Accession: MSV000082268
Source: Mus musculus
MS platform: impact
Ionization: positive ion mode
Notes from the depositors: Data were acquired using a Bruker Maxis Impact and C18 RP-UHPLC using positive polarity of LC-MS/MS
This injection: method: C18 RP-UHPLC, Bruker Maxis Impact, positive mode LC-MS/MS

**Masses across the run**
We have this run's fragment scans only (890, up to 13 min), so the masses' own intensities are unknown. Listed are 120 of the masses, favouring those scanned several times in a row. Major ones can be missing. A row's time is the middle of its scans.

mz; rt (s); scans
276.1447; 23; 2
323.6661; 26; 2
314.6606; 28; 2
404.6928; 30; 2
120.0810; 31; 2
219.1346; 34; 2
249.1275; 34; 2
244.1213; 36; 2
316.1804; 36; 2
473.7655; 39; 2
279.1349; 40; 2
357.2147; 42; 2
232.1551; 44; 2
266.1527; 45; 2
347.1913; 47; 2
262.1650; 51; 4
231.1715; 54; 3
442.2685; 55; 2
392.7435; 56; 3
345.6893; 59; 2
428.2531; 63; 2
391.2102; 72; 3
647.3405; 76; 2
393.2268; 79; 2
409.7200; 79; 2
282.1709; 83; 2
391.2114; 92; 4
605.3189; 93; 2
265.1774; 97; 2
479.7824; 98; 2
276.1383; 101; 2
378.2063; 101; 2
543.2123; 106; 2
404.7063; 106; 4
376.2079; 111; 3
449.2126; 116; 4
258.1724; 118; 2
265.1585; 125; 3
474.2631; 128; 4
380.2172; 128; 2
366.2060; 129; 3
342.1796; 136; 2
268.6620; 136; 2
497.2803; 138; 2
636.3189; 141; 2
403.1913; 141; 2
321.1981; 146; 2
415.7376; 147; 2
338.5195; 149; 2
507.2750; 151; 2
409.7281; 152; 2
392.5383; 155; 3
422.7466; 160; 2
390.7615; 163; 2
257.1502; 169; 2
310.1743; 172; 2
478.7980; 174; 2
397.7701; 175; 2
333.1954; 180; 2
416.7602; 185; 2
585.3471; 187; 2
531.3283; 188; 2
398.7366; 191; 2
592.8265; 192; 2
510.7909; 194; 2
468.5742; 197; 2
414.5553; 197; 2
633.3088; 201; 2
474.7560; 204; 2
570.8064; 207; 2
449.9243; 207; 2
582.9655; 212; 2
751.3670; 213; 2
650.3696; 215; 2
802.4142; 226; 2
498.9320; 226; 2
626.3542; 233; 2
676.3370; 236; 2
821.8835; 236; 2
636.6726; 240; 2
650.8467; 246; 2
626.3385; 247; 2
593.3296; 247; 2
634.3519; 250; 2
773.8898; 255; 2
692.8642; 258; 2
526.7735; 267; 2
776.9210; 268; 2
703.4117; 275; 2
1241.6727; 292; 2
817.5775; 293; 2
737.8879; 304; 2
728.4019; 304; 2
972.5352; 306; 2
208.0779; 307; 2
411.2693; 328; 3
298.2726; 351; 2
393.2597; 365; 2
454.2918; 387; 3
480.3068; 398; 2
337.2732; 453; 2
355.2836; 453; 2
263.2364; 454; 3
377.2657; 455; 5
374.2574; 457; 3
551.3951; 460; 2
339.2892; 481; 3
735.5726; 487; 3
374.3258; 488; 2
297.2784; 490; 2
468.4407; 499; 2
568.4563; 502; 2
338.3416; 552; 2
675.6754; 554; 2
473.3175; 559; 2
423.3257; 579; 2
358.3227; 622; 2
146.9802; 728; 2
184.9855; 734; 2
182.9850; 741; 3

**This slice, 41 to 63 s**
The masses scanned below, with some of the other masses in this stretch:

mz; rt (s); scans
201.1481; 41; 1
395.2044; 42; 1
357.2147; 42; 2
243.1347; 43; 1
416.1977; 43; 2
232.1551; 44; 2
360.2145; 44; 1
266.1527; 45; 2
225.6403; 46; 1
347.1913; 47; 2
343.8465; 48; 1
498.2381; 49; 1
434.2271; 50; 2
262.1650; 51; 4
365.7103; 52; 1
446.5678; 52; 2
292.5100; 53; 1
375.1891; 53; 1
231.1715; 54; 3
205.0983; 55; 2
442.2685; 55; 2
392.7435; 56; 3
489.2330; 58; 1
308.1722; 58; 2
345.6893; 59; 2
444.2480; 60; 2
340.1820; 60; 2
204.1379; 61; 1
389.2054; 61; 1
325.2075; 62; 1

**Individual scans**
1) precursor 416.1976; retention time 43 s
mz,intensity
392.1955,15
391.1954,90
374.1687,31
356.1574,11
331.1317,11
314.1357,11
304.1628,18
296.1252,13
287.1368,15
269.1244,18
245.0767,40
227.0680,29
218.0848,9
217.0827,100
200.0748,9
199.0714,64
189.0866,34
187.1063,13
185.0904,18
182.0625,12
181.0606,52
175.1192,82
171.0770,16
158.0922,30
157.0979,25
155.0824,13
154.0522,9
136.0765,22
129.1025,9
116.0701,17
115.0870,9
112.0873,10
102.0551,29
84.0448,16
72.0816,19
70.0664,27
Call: Small ions: 116.0701 C5H10NO2+, 115.0870 C5H11N2O+, 102.0551 C4H8NO2+, 84.0448 C4H6NO+, 72.0816 C4H10N+, 70.0664 C4H8N+. Often a marker: 84.0448 (glutamate or glutamine fragment), 70.0664 (proline immonium); isomers are possible. Ranked ion formulas (unconfirmed): C22H30N3O3S+ 0.11. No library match.

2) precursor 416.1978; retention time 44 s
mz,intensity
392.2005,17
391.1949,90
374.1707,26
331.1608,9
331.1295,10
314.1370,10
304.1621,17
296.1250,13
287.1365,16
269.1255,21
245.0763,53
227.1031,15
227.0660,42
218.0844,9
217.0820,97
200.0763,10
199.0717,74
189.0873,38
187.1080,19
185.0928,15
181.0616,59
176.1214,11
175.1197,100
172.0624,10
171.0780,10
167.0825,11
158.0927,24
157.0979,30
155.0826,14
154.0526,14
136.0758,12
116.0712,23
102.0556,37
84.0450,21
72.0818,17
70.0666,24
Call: Small ions: 116.0712 C5H10NO2+, 102.0556 C4H8NO2+, 84.0450 C4H6NO+, 72.0818 C4H10N+, 70.0666 C4H8N+. Often a marker: 84.0450 (glutamate or glutamine fragment), 70.0666 (proline immonium); isomers are possible. Ranked ion formulas (unconfirmed): C22H30N3O3S+ 0.13. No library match.

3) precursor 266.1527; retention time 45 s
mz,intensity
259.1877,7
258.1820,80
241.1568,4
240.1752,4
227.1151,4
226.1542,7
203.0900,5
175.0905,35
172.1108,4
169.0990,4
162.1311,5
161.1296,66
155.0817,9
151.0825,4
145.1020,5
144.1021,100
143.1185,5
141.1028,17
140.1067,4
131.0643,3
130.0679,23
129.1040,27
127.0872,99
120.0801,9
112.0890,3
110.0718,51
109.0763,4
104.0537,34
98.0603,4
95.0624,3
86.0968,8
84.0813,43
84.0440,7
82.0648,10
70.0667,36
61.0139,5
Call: Mass differences fit C3H9NO2 to 175.0905. Small ions: 86.0968 C5H12N+, 84.0813 C5H10N+. Often a marker: 84.0813 (lysine or pipecolate immonium); isomers are possible. Formula: undetermined. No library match.

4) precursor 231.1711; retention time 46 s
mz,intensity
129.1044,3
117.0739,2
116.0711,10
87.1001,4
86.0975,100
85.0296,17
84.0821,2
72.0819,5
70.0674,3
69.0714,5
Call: [M+H]+ of C11H22N2O3; a weak lead is H-Ile-Val-OH, CCC(C)C(N)C(=O)NC(C(=O)O)C(C)C or something close to it. Class: Carboxylic acids and derivatives.
Fragment ions: 116.0711 C5H10NO2+ | 86.0975 C5H12N+ | 85.0296 C4H5O2+ | 72.0819 C4H10N+ | 69.0714 C5H9+

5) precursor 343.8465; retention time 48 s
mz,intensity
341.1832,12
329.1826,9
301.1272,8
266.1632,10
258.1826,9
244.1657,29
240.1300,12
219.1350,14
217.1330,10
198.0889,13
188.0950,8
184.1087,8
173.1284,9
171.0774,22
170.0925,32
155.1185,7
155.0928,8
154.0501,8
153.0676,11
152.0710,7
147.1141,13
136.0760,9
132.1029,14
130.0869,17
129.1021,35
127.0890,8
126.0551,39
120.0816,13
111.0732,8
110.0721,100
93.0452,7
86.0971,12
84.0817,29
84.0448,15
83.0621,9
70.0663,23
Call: Small ions: 132.1029 C6H14NO2+, 86.0971 C5H12N+, 84.0817 C5H10N+, 84.0448 C4H6NO+, 70.0663 C4H8N+. Often a marker: 84.0817 (lysine or pipecolate immonium), 84.0448 (glutamate or glutamine fragment), 70.0663 (proline immonium); isomers are possible. Formula: undetermined. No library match.

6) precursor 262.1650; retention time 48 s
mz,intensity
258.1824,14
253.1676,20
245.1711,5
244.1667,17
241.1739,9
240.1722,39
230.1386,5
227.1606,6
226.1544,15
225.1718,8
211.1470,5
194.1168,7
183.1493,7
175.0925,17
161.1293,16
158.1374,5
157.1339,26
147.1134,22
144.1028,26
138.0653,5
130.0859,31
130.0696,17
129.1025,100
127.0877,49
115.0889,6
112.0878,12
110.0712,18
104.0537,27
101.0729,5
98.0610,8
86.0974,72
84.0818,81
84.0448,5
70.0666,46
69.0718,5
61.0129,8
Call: Ion formula probably C12H24NO5+. This spectrum alone may not be enough to confirm it. Some main peaks are unassigned, so the spectrum may be mixed.

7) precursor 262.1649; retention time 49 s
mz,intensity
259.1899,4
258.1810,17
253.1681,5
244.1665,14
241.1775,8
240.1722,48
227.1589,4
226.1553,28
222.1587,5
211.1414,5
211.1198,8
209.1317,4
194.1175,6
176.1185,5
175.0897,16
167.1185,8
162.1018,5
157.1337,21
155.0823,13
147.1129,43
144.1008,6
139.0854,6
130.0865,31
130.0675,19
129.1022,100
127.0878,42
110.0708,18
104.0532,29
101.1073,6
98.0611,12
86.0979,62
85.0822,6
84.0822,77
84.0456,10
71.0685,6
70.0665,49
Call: Ion formula probably C12H24NO5+. This spectrum alone may not be enough to confirm it. Some main peaks are unassigned, so the spectrum may be mixed.

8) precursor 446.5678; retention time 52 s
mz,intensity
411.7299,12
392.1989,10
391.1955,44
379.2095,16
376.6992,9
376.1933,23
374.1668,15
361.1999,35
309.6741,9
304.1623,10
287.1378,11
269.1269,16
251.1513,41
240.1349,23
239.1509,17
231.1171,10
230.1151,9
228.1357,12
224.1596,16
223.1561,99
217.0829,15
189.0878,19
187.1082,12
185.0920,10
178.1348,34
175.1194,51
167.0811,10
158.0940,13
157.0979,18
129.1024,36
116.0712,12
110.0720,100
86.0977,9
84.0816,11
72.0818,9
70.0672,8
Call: Small ions: 116.0712 C5H10NO2+, 86.0977 C5H12N+, 84.0816 C5H10N+, 72.0818 C4H10N+. Formula: undetermined. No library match.

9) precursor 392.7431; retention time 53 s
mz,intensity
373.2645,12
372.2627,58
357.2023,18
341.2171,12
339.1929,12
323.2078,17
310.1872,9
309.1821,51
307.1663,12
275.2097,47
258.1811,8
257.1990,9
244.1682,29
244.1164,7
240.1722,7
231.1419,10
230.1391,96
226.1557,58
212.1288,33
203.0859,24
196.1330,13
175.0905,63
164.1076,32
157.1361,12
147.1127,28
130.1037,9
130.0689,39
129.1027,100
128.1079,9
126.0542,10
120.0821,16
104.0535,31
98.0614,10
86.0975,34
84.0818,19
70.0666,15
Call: Small ions: 128.1079 C7H14NO+, 98.0614 C5H8NO+, 86.0975 C5H12N+, 84.0818 C5H10N+, 70.0666 C4H8N+. Often a marker: 86.0975 (leucine or isoleucine immonium), 84.0818 (lysine or pipecolate immonium); isomers are possible. Formula: undetermined. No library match.

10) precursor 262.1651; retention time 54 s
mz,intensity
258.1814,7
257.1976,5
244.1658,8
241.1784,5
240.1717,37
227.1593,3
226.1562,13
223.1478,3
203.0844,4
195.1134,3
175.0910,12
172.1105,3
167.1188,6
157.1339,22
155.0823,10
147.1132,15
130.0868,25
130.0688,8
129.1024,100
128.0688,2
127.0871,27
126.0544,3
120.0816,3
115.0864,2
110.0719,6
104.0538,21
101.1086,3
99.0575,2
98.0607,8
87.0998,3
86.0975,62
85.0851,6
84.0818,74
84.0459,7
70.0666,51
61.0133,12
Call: Ion formula probably C12H24NO5+. This spectrum alone may not be enough to confirm it. Some main peaks are unassigned, so the spectrum may be mixed.

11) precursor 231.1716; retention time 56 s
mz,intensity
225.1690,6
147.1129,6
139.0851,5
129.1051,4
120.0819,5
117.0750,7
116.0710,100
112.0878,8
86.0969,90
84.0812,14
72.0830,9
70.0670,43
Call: Ion formula probably C11H23N2O3+. This scan alone may not settle the call.
Fragment ions: 147.1129 C6H15N2O2+ | 116.0710 C5H10NO2+ | 86.0969 C5H12N+ | 84.0812 C5H10N+
Candidates for C11H22N2O3 [M+H]+, with the chance of each: H-Ile-Val-OH, CCC(C)C(N)C(=O)NC(C(=O)O)C(C)C 0.06 | Leucylvaline, CC(C)CC(N)C(=O)NC(C(=O)O)C(C)C 0.05 | something else 0.89

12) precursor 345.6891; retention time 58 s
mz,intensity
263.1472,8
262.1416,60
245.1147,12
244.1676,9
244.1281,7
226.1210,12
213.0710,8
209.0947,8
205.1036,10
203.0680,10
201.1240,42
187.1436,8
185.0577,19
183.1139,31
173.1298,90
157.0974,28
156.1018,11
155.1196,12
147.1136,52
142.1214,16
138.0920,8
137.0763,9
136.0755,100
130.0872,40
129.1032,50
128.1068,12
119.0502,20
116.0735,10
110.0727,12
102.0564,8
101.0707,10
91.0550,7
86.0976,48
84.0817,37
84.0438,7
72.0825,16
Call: Small ions: 130.0872 C6H12NO2+, 129.1032 C6H13N2O+, 102.0564 C4H8NO2+, 101.0707 C4H9N2O+, 86.0976 C5H12N+, 84.0817 C5H10N+. Often a marker: 86.0976 (leucine or isoleucine immonium), 84.0817 (lysine or pipecolate immonium); isomers are possible. Formula: undetermined. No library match.

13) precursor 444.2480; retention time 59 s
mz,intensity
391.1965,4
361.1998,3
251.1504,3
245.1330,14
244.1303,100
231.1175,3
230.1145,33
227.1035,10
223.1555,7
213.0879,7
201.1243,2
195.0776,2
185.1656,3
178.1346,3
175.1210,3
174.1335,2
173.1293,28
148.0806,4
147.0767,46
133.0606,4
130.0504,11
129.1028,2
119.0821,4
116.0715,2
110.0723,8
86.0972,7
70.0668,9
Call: Likely formula C19H33N5O7 ([M+H]+, ion C19H34N5O7+). This scan alone may not settle the call.
Fragment ions: 173.1293 C8H17N2O2+ | 147.0767 C5H11N2O3+ | 130.0504 C5H8NO3+ | 86.0972 C5H12N+
Candidates for C19H33N5O7 [M+H]+, with the chance of each: CCC(C)C(NC(=O)C(N)CO)C(=O)N1CCCC1C(=O)NC(CCC(N)=O)C(=O)O (in silico) 0.10 | CC(C)CC(NC(=O)C(N)CO)C(=O)N1CCCC1C(=O)NC(CCC(N)=O)C(=O)O (in silico) 0.05 | something else 0.85

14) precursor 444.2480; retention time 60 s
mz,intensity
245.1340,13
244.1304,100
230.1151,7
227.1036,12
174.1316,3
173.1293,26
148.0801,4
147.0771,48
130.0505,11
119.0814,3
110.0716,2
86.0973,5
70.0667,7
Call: Likely formula C19H33N5O7 ([M+H]+, ion C19H34N5O7+).
Fragment ions: 173.1293 C8H17N2O2+ | 147.0771 C5H11N2O3+ | 130.0505 C5H8NO3+ | 86.0973 C5H12N+
Candidates for C19H33N5O7 [M+H]+, with the chance of each: CCC(C)C(NC(=O)C(N)CO)C(=O)N1CCCC1C(=O)NC(CCC(N)=O)C(=O)O (in silico) 0.13 | CC(C)CC(NC(=O)C(N)CO)C(=O)N1CCCC1C(=O)NC(CCC(N)=O)C(=O)O (in silico) 0.06 | something else 0.81

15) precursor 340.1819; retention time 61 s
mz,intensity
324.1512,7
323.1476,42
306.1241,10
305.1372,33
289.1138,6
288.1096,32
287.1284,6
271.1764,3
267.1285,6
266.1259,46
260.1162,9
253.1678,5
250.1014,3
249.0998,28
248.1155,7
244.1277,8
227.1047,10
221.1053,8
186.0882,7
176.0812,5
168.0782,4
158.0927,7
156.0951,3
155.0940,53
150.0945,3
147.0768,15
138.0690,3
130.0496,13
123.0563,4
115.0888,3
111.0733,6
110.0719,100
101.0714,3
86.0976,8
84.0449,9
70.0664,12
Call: Small ions: 86.0976 C5H12N+, 84.0449 C4H6NO+, 70.0664 C4H8N+. Formula: undetermined. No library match.

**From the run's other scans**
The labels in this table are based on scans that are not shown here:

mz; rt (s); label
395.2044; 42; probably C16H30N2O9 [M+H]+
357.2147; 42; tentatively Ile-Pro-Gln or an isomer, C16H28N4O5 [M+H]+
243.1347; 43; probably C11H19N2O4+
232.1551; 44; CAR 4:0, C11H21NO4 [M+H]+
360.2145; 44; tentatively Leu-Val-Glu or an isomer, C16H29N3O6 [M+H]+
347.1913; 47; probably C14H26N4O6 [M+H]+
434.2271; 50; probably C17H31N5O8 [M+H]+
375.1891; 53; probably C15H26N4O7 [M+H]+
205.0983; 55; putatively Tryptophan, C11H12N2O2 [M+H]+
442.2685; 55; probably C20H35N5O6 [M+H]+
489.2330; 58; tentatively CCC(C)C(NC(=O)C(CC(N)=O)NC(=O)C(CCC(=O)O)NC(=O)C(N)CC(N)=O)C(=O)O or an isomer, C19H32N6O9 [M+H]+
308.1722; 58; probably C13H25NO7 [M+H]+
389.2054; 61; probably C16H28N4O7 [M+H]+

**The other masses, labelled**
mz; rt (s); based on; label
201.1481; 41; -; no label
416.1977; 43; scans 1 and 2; no label
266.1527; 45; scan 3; no label
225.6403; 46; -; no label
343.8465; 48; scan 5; no label
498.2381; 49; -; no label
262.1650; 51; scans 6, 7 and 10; tentatively C12H24NO5+ (the spectrum may be mixed)
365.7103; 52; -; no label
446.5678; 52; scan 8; no label
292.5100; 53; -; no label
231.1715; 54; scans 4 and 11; tentatively H-Ile-Val-OH or an isomer, C11H22N2O3 [M+H]+
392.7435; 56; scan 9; no label
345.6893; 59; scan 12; no label
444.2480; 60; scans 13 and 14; probably C19H33N5O7 [M+H]+
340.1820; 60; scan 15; no label
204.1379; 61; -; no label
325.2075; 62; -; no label